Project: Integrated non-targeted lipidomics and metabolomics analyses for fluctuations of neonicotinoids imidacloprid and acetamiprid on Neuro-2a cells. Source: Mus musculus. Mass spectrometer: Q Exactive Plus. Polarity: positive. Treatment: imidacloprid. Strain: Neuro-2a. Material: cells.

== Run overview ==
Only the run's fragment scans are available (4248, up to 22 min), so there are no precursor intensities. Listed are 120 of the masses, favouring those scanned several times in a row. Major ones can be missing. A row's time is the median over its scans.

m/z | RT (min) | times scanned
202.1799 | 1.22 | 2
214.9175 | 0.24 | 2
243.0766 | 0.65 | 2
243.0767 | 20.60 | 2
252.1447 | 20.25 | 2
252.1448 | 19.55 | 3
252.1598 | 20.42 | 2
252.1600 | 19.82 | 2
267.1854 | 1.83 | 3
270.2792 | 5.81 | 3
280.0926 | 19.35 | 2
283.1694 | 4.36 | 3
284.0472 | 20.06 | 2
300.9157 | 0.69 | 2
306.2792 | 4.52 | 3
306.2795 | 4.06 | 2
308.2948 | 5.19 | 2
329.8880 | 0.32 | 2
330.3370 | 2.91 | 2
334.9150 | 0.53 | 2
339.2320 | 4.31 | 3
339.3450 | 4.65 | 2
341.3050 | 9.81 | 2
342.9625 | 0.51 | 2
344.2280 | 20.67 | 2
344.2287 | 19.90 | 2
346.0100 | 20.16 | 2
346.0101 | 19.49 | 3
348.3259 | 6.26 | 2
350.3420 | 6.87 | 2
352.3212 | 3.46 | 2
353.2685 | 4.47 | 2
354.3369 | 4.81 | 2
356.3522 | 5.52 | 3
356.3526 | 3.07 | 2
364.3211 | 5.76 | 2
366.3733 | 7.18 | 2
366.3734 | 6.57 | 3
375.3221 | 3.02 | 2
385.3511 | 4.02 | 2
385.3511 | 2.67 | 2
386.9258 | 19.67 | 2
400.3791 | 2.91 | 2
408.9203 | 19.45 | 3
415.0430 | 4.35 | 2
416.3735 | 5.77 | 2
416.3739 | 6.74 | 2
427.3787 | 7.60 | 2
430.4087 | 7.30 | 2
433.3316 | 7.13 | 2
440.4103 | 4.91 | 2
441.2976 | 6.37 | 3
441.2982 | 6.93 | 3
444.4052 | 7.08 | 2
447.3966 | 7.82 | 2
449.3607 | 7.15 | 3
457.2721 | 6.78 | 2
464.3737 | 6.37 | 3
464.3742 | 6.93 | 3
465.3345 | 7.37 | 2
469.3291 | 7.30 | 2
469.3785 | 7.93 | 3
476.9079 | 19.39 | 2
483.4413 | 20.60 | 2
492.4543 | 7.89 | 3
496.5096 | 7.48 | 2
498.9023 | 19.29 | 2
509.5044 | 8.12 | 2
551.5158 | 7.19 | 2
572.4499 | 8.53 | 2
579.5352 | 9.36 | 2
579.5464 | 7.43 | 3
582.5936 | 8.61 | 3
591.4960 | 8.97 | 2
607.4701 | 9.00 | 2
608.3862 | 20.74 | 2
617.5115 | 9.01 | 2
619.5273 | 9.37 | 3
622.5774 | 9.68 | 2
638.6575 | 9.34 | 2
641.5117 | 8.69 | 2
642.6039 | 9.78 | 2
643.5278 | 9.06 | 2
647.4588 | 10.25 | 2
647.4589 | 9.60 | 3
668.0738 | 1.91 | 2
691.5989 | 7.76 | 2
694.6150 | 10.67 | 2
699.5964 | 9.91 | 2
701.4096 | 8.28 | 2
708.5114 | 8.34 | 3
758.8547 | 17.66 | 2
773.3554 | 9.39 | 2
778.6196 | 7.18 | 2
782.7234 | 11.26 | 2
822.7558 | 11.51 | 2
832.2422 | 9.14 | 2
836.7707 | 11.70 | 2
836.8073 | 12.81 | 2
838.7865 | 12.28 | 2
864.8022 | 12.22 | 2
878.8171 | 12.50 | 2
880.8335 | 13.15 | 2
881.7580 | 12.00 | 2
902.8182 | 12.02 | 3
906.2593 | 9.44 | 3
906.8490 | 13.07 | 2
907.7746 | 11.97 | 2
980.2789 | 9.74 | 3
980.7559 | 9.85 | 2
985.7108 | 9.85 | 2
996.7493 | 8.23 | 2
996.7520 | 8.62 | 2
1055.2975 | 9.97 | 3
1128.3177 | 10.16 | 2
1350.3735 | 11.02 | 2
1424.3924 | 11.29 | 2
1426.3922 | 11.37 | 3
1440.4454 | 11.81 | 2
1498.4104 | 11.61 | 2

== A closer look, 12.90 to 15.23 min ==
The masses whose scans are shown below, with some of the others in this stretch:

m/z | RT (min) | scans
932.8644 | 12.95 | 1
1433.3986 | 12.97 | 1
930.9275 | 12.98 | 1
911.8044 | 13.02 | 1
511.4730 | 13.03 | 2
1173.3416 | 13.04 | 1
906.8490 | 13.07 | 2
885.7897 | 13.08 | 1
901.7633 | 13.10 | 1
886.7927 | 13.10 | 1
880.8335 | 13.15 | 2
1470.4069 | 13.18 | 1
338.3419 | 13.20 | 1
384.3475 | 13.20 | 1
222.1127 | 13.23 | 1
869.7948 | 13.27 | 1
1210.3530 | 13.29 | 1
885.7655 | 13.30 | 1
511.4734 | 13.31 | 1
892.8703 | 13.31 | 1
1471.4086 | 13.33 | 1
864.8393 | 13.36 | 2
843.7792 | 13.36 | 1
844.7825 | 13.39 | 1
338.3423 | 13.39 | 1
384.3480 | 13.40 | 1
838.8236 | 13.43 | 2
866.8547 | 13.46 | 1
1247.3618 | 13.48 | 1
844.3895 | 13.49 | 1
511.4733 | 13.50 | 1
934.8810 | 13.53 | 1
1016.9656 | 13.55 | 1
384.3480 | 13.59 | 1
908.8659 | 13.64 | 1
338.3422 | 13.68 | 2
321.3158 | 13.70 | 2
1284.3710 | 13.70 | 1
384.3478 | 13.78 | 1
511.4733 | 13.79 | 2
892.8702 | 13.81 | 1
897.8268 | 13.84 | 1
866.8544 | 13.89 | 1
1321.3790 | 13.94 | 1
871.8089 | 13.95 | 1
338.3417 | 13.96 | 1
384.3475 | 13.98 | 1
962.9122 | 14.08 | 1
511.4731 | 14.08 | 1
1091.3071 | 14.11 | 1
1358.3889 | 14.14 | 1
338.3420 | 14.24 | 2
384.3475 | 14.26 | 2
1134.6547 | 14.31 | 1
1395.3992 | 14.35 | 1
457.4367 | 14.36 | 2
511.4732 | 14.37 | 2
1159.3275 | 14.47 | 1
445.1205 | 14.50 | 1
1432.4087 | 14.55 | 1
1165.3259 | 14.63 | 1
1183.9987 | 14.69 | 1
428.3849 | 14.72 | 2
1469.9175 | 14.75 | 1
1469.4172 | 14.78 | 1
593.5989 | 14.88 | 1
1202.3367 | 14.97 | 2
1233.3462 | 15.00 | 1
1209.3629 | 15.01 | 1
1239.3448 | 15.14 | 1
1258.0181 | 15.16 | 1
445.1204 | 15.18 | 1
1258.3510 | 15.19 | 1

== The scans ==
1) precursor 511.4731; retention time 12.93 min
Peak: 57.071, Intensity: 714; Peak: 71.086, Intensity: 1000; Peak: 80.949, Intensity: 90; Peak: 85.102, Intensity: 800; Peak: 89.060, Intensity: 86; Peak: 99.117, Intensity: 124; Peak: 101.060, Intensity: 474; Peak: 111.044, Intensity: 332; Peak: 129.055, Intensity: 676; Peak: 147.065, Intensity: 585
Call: The ion is C32H63O4+. Class: Fatty Acyls.
Annotated peaks:
- m/z 147.065 C6H11O4+
- m/z 129.055 C6H9O3+
- m/z 111.044 C6H7O2+
- m/z 101.060 C5H9O2+
- m/z 99.117 C7H15+
- m/z 85.102 C6H13+
- m/z 71.086 C5H11+
- m/z 57.071 C4H9+

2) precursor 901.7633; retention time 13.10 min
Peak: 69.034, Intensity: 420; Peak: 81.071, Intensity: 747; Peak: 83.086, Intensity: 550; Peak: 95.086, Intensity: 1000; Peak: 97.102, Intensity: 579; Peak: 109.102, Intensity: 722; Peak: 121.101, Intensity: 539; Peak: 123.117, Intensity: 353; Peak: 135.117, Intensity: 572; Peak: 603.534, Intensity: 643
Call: Best ion formula, uncertain: C55H106KO6+.
Annotated peaks:
- m/z 603.534 C39H71O4+
- m/z 135.117 C10H15+
- m/z 121.101 C9H13+
- m/z 109.102 C8H13+
- m/z 97.102 C7H13+
- m/z 95.086 C7H11+
- m/z 83.086 C6H11+
- m/z 81.071 C6H9+
- m/z 69.034 C4H5O+

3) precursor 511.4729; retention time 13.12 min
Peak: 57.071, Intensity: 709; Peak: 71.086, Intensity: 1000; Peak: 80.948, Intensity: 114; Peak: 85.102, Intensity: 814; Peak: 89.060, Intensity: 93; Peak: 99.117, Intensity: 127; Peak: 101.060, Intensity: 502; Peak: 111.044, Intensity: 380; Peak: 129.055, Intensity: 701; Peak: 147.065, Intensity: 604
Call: The ion is C32H63O4+.
Annotated peaks:
- m/z 147.065 C6H11O4+
- m/z 129.055 C6H9O3+
- m/z 111.044 C6H7O2+
- m/z 101.060 C5H9O2+
- m/z 99.117 C7H15+
- m/z 85.102 C6H13+
- m/z 71.086 C5H11+
- m/z 57.071 C4H9+

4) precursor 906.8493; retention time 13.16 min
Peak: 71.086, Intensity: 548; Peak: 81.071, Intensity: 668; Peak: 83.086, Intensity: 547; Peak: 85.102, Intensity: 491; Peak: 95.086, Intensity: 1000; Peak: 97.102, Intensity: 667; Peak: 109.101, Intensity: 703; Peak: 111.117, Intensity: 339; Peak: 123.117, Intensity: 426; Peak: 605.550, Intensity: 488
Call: Lipid: TG 54:1 (C57H108O6, [M+NH4]+). Sum composition; the individual chains are not resolved.
Annotated peaks:
- m/z 605.550 C39H73O4+
- m/z 111.117 C8H15+
- m/z 109.101 C8H13+
- m/z 97.102 C7H13+
- m/z 95.086 C7H11+
- m/z 85.102 C6H13+
- m/z 83.086 C6H11+
- m/z 81.071 C6H9+
- m/z 71.086 C5H11+

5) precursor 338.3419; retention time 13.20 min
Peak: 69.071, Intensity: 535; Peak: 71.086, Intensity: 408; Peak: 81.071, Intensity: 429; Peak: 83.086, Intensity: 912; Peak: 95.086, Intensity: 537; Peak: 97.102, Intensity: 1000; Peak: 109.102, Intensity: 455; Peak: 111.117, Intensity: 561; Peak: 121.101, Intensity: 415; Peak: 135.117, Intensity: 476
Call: The ion is C22H44NO+.
Annotated peaks:
- m/z 135.117 C10H15+
- m/z 121.101 C9H13+
- m/z 111.117 C8H15+
- m/z 109.102 C8H13+
- m/z 97.102 C7H13+
- m/z 95.086 C7H11+
- m/z 83.086 C6H11+
- m/z 81.071 C6H9+
- m/z 71.086 C5H11+
- m/z 69.071 C5H9+

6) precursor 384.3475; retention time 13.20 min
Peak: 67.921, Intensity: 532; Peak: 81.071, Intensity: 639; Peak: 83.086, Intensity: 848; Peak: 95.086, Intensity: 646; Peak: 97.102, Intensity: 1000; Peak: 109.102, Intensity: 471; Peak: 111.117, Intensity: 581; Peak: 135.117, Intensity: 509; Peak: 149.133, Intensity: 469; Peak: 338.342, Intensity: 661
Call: C23H46NO3+; most likely C23H45NO3 as [M+H]+. No structure assigned.
Annotated peaks:
- m/z 338.342 C22H44NO+ (CH2O2 lost)
- m/z 149.133 C11H17+
- m/z 135.117 C10H15+
- m/z 111.117 C8H15+
- m/z 109.102 C8H13+
- m/z 97.102 C7H13+
- m/z 95.086 C7H11+
- m/z 83.086 C6H11+
- m/z 81.071 C6H9+
Structure candidates for C23H45NO3 [M+H]+, most likely first:
- 23-amino-23-oxotricosanoic acid, NC(=O)CCCCCCCCCCCCCCCCCCCCCC(=O)O (14%)
- not listed (86%)

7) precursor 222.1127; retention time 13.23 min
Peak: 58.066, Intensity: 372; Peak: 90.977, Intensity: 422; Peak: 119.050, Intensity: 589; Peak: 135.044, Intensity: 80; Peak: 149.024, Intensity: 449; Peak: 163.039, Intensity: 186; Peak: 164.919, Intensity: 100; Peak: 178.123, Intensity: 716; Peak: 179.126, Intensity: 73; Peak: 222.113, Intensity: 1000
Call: The ion is C12H16NO3+.
Annotated peaks:
- m/z 222.113 C12H16NO3+ precursor
- m/z 178.123 C11H16NO+ (CO2 lost)
- m/z 163.039 C9H7O3+ (C3H9N lost)
- m/z 149.024 C8H5O3+ (C4H11N lost)
- m/z 135.044 C8H7O2+ (C4H9NO lost)
- m/z 119.050 C8H7O+
- m/z 58.066 C3H8N+
Structure candidates for C12H16NO3 [M]+, most likely first:
- C[N+](C)(C)CC(=O)c1ccc(C(=O)O)cc1 (in silico) (9%)
- C[N+](C)(C)C(C(=O)O)C(=O)c1ccccc1 (in silico) (7%)
- not listed (84%)

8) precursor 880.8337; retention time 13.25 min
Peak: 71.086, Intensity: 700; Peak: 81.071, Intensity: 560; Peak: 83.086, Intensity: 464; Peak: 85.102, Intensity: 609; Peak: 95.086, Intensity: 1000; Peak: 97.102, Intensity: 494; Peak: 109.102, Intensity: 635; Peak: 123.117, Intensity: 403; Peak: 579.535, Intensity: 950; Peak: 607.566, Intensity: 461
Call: [M+NH4]+ of TG 52:0, C55H106O6 (rule-based lipid annotation).
Annotated peaks:
- m/z 607.566 C39H75O4+
- m/z 579.535 C37H71O4+
- m/z 109.102 C8H13+
- m/z 97.102 C7H13+
- m/z 95.086 C7H11+
- m/z 85.102 C6H13+
- m/z 83.086 C6H11+
- m/z 81.071 C6H9+
- m/z 71.086 C5H11+

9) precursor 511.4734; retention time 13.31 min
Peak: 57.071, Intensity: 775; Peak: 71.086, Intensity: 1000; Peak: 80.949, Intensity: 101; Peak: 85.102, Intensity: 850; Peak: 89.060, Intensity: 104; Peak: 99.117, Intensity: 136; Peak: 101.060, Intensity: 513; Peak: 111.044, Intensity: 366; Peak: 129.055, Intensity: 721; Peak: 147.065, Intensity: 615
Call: The ion is C32H63O4+. Class: Fatty Acyls.
Annotated peaks:
- m/z 147.065 C6H11O4+
- m/z 129.055 C6H9O3+
- m/z 111.044 C6H7O2+
- m/z 101.060 C5H9O2+
- m/z 99.117 C7H15+
- m/z 85.102 C6H13+
- m/z 71.086 C5H11+
- m/z 57.071 C4H9+

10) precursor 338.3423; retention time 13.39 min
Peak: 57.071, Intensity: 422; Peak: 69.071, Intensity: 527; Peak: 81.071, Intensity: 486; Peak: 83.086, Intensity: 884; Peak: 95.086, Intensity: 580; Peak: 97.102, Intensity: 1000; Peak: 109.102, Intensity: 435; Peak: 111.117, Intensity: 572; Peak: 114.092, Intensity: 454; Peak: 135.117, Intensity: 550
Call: Lipid FA 22:1 amide (C22H43NO, [M+H]+), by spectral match. The chain is known only by its carbons and double bonds.
Annotated peaks:
- m/z 135.117 C10H15+
- m/z 114.092 C6H12NO+
- m/z 111.117 C8H15+
- m/z 109.102 C8H13+
- m/z 97.102 C7H13+
- m/z 95.086 C7H11+
- m/z 83.086 C6H11+
- m/z 81.071 C6H9+
- m/z 69.071 C5H9+
- m/z 57.071 C4H9+

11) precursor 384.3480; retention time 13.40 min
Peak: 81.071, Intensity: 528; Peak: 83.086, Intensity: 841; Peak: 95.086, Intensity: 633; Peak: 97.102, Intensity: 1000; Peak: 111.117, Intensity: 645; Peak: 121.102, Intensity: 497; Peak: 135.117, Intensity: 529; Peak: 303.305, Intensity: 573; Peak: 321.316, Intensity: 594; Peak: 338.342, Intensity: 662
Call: C23H46NO3+; most likely C23H45NO3 as [M+H]+. No structure assigned.
Annotated peaks:
- m/z 338.342 C22H44NO+ (CH2O2 lost)
- m/z 321.316 C22H41O+ (CH5NO2 lost)
- m/z 303.305 C22H39+
- m/z 135.117 C10H15+
- m/z 121.102 C9H13+
- m/z 111.117 C8H15+
- m/z 97.102 C7H13+
- m/z 95.086 C7H11+
- m/z 83.086 C6H11+
- m/z 81.071 C6H9+

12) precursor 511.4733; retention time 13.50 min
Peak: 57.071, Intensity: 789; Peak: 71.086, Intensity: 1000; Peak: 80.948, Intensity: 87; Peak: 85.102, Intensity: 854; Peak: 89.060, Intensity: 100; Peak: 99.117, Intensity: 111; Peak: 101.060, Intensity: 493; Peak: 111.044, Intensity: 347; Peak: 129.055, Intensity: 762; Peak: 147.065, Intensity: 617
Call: The ion is C32H63O4+.
Annotated peaks:
- m/z 147.065 C6H11O4+
- m/z 129.055 C6H9O3+
- m/z 111.044 C6H7O2+
- m/z 101.060 C5H9O2+
- m/z 99.117 C7H15+
- m/z 85.102 C6H13+
- m/z 71.086 C5H11+
- m/z 57.071 C4H9+

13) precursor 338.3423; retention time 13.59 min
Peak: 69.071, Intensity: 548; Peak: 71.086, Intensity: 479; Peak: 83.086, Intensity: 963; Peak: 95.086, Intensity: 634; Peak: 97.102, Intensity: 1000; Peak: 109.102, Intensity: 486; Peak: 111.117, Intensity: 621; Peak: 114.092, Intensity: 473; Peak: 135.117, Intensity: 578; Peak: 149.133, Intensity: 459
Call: The ion is C22H44NO+.
Annotated peaks:
- m/z 149.133 C11H17+
- m/z 135.117 C10H15+
- m/z 114.092 C6H12NO+
- m/z 111.117 C8H15+
- m/z 109.102 C8H13+
- m/z 97.102 C7H13+
- m/z 95.086 C7H11+
- m/z 83.086 C6H11+
- m/z 71.086 C5H11+
- m/z 69.071 C5H9+

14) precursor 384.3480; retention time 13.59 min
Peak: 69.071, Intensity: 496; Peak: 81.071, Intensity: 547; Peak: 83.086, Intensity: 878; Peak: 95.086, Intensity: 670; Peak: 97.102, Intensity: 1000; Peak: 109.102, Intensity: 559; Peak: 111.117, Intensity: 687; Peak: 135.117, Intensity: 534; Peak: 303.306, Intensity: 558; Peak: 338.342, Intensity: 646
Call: C23H46NO3+; most likely C23H45NO3 as [M+H]+. No structure assigned.
Annotated peaks:
- m/z 338.342 C22H44NO+ (CH2O2 lost)
- m/z 303.306 C22H39+
- m/z 135.117 C10H15+
- m/z 111.117 C8H15+
- m/z 109.102 C8H13+
- m/z 97.102 C7H13+
- m/z 95.086 C7H11+
- m/z 83.086 C6H11+
- m/z 81.071 C6H9+
- m/z 69.071 C5H9+

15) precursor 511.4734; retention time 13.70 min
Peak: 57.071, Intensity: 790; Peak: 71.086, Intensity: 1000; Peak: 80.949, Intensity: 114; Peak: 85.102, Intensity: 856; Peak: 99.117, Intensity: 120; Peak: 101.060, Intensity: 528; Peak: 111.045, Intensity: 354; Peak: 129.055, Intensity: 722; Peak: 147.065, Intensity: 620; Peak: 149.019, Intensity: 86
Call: The ion is C32H63O4+.
Annotated peaks:
- m/z 147.065 C6H11O4+
- m/z 129.055 C6H9O3+
- m/z 111.045 C6H7O2+
- m/z 101.060 C5H9O2+
- m/z 99.117 C7H15+
- m/z 85.102 C6H13+
- m/z 71.086 C5H11+
- m/z 57.071 C4H9+

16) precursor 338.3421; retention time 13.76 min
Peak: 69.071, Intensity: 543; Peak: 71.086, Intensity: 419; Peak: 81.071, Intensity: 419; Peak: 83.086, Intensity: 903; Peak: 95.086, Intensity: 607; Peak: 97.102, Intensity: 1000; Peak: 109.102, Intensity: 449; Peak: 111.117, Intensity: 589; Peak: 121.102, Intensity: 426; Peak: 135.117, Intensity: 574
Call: The ion is C22H44NO+.
Annotated peaks:
- m/z 135.117 C10H15+
- m/z 121.102 C9H13+
- m/z 111.117 C8H15+
- m/z 109.102 C8H13+
- m/z 97.102 C7H13+
- m/z 95.086 C7H11+
- m/z 83.086 C6H11+
- m/z 81.071 C6H9+
- m/z 71.086 C5H11+
- m/z 69.071 C5H9+

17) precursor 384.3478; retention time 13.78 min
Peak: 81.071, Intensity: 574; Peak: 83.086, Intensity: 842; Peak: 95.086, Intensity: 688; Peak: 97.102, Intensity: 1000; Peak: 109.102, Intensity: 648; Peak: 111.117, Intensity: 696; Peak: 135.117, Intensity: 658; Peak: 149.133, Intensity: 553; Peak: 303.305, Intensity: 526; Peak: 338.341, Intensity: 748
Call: C23H46NO3+; most likely C23H45NO3 as [M+H]+. No structure assigned.
Annotated peaks:
- m/z 338.341 C22H44NO+ (CH2O2 lost)
- m/z 303.305 C22H39+
- m/z 149.133 C11H17+
- m/z 135.117 C10H15+
- m/z 111.117 C8H15+
- m/z 109.102 C8H13+
- m/z 97.102 C7H13+
- m/z 95.086 C7H11+
- m/z 83.086 C6H11+
- m/z 81.071 C6H9+
Structure candidates for C23H45NO3 [M+H]+, most likely first:
- 23-amino-23-oxotricosanoic acid, NC(=O)CCCCCCCCCCCCCCCCCCCCCC(=O)O (14%)
- not listed (86%)

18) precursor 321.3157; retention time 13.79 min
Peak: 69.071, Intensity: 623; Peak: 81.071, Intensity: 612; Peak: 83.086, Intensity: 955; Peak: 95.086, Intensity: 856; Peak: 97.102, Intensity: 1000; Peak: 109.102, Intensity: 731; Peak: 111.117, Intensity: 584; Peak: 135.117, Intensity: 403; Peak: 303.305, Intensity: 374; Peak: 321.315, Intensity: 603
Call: The ion is C22H41O+.
Annotated peaks:
- m/z 321.315 C22H41O+ precursor
- m/z 303.305 C22H39+ (H2O lost)
- m/z 135.117 C10H15+
- m/z 111.117 C8H15+
- m/z 109.102 C8H13+
- m/z 97.102 C7H13+
- m/z 95.086 C7H11+
- m/z 83.086 C6H11+
- m/z 81.071 C6H9+
- m/z 69.071 C5H9+

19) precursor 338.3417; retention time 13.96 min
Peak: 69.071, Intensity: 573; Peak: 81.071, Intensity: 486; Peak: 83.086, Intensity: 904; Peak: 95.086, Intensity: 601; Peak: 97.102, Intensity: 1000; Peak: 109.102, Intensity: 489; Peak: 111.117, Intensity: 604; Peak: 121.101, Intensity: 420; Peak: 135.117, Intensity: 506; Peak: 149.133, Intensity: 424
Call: The ion is C22H44NO+.
Annotated peaks:
- m/z 149.133 C11H17+
- m/z 135.117 C10H15+
- m/z 121.101 C9H13+
- m/z 111.117 C8H15+
- m/z 109.102 C8H13+
- m/z 97.102 C7H13+
- m/z 95.086 C7H11+
- m/z 83.086 C6H11+
- m/z 81.071 C6H9+
- m/z 69.071 C5H9+

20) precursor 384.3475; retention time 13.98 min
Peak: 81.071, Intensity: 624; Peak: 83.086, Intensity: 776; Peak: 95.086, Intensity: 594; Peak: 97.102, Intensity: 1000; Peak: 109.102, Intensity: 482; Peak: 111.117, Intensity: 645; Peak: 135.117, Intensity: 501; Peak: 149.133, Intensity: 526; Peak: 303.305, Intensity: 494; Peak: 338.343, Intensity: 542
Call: The ion is C23H46NO3+.
Annotated peaks:
- m/z 338.343 C22H44NO+ (CH2O2 lost)
- m/z 303.305 C22H39+
- m/z 149.133 C11H17+
- m/z 135.117 C10H15+
- m/z 111.117 C8H15+
- m/z 109.102 C8H13+
- m/z 97.102 C7H13+
- m/z 95.086 C7H11+
- m/z 83.086 C6H11+
- m/z 81.071 C6H9+

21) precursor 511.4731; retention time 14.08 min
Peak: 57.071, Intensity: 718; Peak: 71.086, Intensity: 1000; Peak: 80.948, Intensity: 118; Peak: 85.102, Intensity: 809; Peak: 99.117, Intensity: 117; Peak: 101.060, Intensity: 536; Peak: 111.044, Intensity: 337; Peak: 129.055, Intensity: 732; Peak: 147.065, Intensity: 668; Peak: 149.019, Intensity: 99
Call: The ion is C32H63O4+.
Annotated peaks:
- m/z 147.065 C6H11O4+
- m/z 129.055 C6H9O3+
- m/z 111.044 C6H7O2+
- m/z 101.060 C5H9O2+
- m/z 99.117 C7H15+
- m/z 85.102 C6H13+
- m/z 71.086 C5H11+
- m/z 57.071 C4H9+

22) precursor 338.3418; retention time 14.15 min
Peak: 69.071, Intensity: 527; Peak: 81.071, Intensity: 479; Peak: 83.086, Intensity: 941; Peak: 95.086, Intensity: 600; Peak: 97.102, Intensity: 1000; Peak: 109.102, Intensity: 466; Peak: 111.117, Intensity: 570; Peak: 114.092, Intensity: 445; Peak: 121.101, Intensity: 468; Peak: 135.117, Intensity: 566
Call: The ion is C22H44NO+. Class: Fatty Acyls.
Annotated peaks:
- m/z 135.117 C10H15+
- m/z 121.101 C9H13+
- m/z 114.092 C6H12NO+
- m/z 111.117 C8H15+
- m/z 109.102 C8H13+
- m/z 97.102 C7H13+
- m/z 95.086 C7H11+
- m/z 83.086 C6H11+
- m/z 81.071 C6H9+
- m/z 69.071 C5H9+

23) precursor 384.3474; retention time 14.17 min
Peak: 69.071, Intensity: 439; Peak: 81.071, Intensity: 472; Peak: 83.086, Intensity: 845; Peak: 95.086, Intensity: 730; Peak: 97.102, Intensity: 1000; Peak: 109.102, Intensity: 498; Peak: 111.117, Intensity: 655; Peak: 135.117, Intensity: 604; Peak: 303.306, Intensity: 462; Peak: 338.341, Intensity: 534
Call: The ion is C23H46NO3+.
Annotated peaks:
- m/z 303.306 C22H39+
- m/z 135.117 C10H15+
- m/z 111.117 C8H15+
- m/z 109.102 C8H13+
- m/z 97.102 C7H13+
- m/z 95.086 C7H11+
- m/z 83.086 C6H11+
- m/z 81.071 C6H9+
- m/z 69.071 C5H9+

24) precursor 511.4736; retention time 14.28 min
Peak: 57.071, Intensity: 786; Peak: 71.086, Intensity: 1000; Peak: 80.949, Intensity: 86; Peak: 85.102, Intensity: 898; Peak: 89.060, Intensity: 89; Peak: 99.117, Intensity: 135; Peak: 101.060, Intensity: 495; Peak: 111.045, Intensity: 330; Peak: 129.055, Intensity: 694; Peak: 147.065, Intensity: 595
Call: The ion is C32H63O4+.
Annotated peaks:
- m/z 147.065 C6H11O4+
- m/z 129.055 C6H9O3+
- m/z 111.045 C6H7O2+
- m/z 101.060 C5H9O2+
- m/z 99.117 C7H15+
- m/z 85.102 C6H13+
- m/z 71.086 C5H11+
- m/z 57.071 C4H9+

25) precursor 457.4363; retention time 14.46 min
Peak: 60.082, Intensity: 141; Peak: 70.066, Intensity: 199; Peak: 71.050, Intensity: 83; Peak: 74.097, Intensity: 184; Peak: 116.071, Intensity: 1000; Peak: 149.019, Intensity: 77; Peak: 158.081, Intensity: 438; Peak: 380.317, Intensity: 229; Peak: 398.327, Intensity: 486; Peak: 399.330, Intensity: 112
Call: Fragments with one fitting formula: 116.071 C5H10NO2+, 74.097 C4H12N+, 71.050 C4H7O+, 70.066 C4H8N+, 60.082 C3H10N+.

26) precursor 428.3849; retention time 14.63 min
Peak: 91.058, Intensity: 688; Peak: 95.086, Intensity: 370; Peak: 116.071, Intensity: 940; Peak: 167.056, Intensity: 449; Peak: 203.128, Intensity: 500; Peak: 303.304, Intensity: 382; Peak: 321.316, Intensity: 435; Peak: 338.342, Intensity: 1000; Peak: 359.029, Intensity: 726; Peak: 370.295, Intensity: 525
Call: Fragments with one fitting formula: 116.071 C5H10NO2+, 95.086 C7H11+.

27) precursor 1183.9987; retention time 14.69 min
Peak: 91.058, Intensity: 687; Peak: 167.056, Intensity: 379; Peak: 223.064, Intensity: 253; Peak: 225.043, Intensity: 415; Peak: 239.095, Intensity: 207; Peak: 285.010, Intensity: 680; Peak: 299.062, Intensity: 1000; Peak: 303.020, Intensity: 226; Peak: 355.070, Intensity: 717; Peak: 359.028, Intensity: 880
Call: Reads as siloxane background ion.

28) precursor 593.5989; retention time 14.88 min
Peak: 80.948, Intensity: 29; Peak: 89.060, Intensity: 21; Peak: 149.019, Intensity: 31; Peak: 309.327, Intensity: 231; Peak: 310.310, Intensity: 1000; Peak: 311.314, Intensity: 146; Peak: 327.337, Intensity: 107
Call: [M+H]+ of C38H76N2O2; probably CCCCCCCCCCCCCCCCCC(=O)NCCNC(=O)CCCCCCCCCCCCCCCCC or a near isomer.
Annotated peaks:
- m/z 327.337 C20H43N2O+
- m/z 310.310 C20H40NO+
- m/z 309.327 C20H41N2+

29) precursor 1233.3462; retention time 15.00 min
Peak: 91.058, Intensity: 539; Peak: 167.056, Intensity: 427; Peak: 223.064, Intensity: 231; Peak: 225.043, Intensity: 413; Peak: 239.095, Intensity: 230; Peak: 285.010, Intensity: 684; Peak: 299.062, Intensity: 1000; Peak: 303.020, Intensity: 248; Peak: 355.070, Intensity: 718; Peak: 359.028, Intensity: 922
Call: Reads as siloxane background ion.

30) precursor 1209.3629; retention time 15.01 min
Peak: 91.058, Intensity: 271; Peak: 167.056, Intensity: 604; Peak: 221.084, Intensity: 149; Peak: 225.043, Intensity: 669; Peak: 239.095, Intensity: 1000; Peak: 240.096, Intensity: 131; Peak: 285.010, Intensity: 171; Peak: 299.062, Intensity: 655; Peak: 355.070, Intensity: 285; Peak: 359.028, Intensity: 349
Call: Reads as siloxane background ion.

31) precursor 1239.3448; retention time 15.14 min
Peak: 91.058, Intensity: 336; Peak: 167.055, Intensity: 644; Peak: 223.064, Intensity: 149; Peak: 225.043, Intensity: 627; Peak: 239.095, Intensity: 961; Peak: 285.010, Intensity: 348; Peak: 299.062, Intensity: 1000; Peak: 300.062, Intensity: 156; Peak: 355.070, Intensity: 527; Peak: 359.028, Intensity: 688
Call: Reads as siloxane background ion.

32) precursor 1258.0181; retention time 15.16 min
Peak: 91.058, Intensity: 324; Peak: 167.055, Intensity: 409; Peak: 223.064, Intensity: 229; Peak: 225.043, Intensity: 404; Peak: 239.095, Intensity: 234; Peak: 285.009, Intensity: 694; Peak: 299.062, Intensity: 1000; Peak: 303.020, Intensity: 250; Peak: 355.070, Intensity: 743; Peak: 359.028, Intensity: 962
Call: Reads as siloxane background ion.

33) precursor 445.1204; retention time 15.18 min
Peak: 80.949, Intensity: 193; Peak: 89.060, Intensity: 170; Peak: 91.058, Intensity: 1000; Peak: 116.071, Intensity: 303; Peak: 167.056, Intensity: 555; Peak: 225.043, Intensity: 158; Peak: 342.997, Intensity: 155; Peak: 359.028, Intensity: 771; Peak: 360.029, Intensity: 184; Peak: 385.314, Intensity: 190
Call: Reads as siloxane background ion.

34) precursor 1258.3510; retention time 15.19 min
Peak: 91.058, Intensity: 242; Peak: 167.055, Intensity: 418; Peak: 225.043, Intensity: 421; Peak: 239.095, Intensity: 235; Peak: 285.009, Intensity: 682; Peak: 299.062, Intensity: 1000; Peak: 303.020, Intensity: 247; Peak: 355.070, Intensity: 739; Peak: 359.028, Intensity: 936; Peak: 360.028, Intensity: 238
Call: Reads as siloxane background ion.

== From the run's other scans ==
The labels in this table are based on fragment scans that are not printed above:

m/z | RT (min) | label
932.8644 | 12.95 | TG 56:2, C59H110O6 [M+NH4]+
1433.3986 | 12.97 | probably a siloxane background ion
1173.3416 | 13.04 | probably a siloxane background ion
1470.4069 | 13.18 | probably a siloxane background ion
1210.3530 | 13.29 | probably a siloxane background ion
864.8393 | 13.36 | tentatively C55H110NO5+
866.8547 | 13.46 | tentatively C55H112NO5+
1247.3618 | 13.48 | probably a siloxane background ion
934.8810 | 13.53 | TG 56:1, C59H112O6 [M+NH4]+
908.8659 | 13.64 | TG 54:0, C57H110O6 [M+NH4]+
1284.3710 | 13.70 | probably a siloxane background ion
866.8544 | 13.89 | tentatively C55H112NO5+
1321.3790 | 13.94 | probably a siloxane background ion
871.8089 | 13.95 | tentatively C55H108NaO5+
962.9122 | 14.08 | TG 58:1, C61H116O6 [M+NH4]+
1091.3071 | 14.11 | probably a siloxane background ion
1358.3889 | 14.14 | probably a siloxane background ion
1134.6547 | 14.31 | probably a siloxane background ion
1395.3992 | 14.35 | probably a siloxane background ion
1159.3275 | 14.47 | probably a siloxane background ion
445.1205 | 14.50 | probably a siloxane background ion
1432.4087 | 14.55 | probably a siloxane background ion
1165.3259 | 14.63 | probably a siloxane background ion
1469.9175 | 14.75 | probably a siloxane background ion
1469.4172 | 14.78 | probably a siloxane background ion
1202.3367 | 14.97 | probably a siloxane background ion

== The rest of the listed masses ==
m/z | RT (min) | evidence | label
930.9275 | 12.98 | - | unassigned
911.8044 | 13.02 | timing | probably [M+Na]+ of the molecule that gives 906.8490 (TG 54:1)
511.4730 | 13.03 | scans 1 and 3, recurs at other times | C32H63O4+ (perhaps background, or a peak's tail)
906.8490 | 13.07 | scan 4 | TG 54:1, C57H108O6 [M+NH4]+
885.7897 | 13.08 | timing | probably [M+Na]+ of the molecule that gives 880.8335 (TG 52:0)
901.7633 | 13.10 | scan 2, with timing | probably [M+K]+ of the molecule that gives 880.8335 (TG 52:0)
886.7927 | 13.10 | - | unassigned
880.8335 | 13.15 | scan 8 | TG 52:0, C55H106O6 [M+NH4]+
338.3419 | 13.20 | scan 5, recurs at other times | C22H44NO+ (perhaps background, or a peak's tail)
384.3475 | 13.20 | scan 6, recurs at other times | probably C23H45NO3 [M+H]+ (perhaps background, or a peak's tail)
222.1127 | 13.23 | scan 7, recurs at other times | C12H16NO3+ (perhaps background, or a peak's tail)
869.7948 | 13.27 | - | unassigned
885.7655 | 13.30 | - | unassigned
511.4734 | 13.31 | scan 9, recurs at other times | C32H63O4+ (perhaps background, or a peak's tail)
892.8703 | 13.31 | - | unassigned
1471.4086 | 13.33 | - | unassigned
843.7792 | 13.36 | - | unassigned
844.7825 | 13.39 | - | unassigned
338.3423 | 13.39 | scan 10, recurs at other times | putatively FA 22:1 amide, C22H43NO [M+H]+, usually a lab contaminant (perhaps background, or a peak's tail)
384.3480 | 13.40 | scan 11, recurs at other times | probably C23H45NO3 [M+H]+ (perhaps background, or a peak's tail)
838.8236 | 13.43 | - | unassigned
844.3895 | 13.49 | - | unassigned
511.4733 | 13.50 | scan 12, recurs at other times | C32H63O4+ (perhaps background, or a peak's tail)
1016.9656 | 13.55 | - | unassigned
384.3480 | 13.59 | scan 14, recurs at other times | probably C23H45NO3 [M+H]+ (perhaps background, or a peak's tail)
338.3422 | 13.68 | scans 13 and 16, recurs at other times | C22H44NO+ (perhaps background, or a peak's tail)
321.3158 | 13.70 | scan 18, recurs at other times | C22H41O+ (perhaps background, or a peak's tail)
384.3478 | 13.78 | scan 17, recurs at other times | probably C23H45NO3 [M+H]+ (perhaps background, or a peak's tail)
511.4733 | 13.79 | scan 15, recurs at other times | C32H63O4+ (perhaps background, or a peak's tail)
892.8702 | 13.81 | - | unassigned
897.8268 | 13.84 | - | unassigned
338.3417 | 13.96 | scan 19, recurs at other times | C22H44NO+ (perhaps background, or a peak's tail)
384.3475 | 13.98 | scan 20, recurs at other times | C23H46NO3+ (perhaps background, or a peak's tail)
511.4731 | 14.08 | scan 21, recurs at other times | C32H63O4+ (perhaps background, or a peak's tail)
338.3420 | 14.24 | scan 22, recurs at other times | C22H44NO+ (perhaps background, or a peak's tail)
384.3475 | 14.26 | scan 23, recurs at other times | C23H46NO3+ (perhaps background, or a peak's tail)
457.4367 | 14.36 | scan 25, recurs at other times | unassigned (perhaps background, or a peak's tail)
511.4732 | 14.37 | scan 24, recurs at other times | C32H63O4+ (perhaps background, or a peak's tail)
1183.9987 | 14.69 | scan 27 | probably a siloxane background ion
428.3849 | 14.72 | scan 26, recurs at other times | unassigned (perhaps background, or a peak's tail)
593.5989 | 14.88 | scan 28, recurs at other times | likely CCCCCCCCCCCCCCCCCC(=O)NCCNC(=O)CCCCCCCCCCCCCCCCC or an isomer, C38H76N2O2 [M+H]+, usually a lab contaminant (perhaps background, or a peak's tail)
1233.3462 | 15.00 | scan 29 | probably a siloxane background ion
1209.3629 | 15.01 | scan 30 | probably a siloxane background ion
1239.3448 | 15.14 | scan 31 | probably a siloxane background ion
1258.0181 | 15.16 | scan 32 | probably a siloxane background ion
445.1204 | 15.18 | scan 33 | probably a siloxane background ion
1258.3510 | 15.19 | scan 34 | probably a siloxane background ion

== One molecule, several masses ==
- At 13.07 min, 2 masses probably come from one molecule, TG 54:1 (C57H108O6): 906.8490 [M+NH4]+ and 911.8044 [M+Na]+.
- At 13.15 min, 3 masses probably come from one molecule, TG 52:0 (C55H106O6): 880.8335 [M+NH4]+, 885.7897 [M+Na]+ and 901.7633 [M+K]+.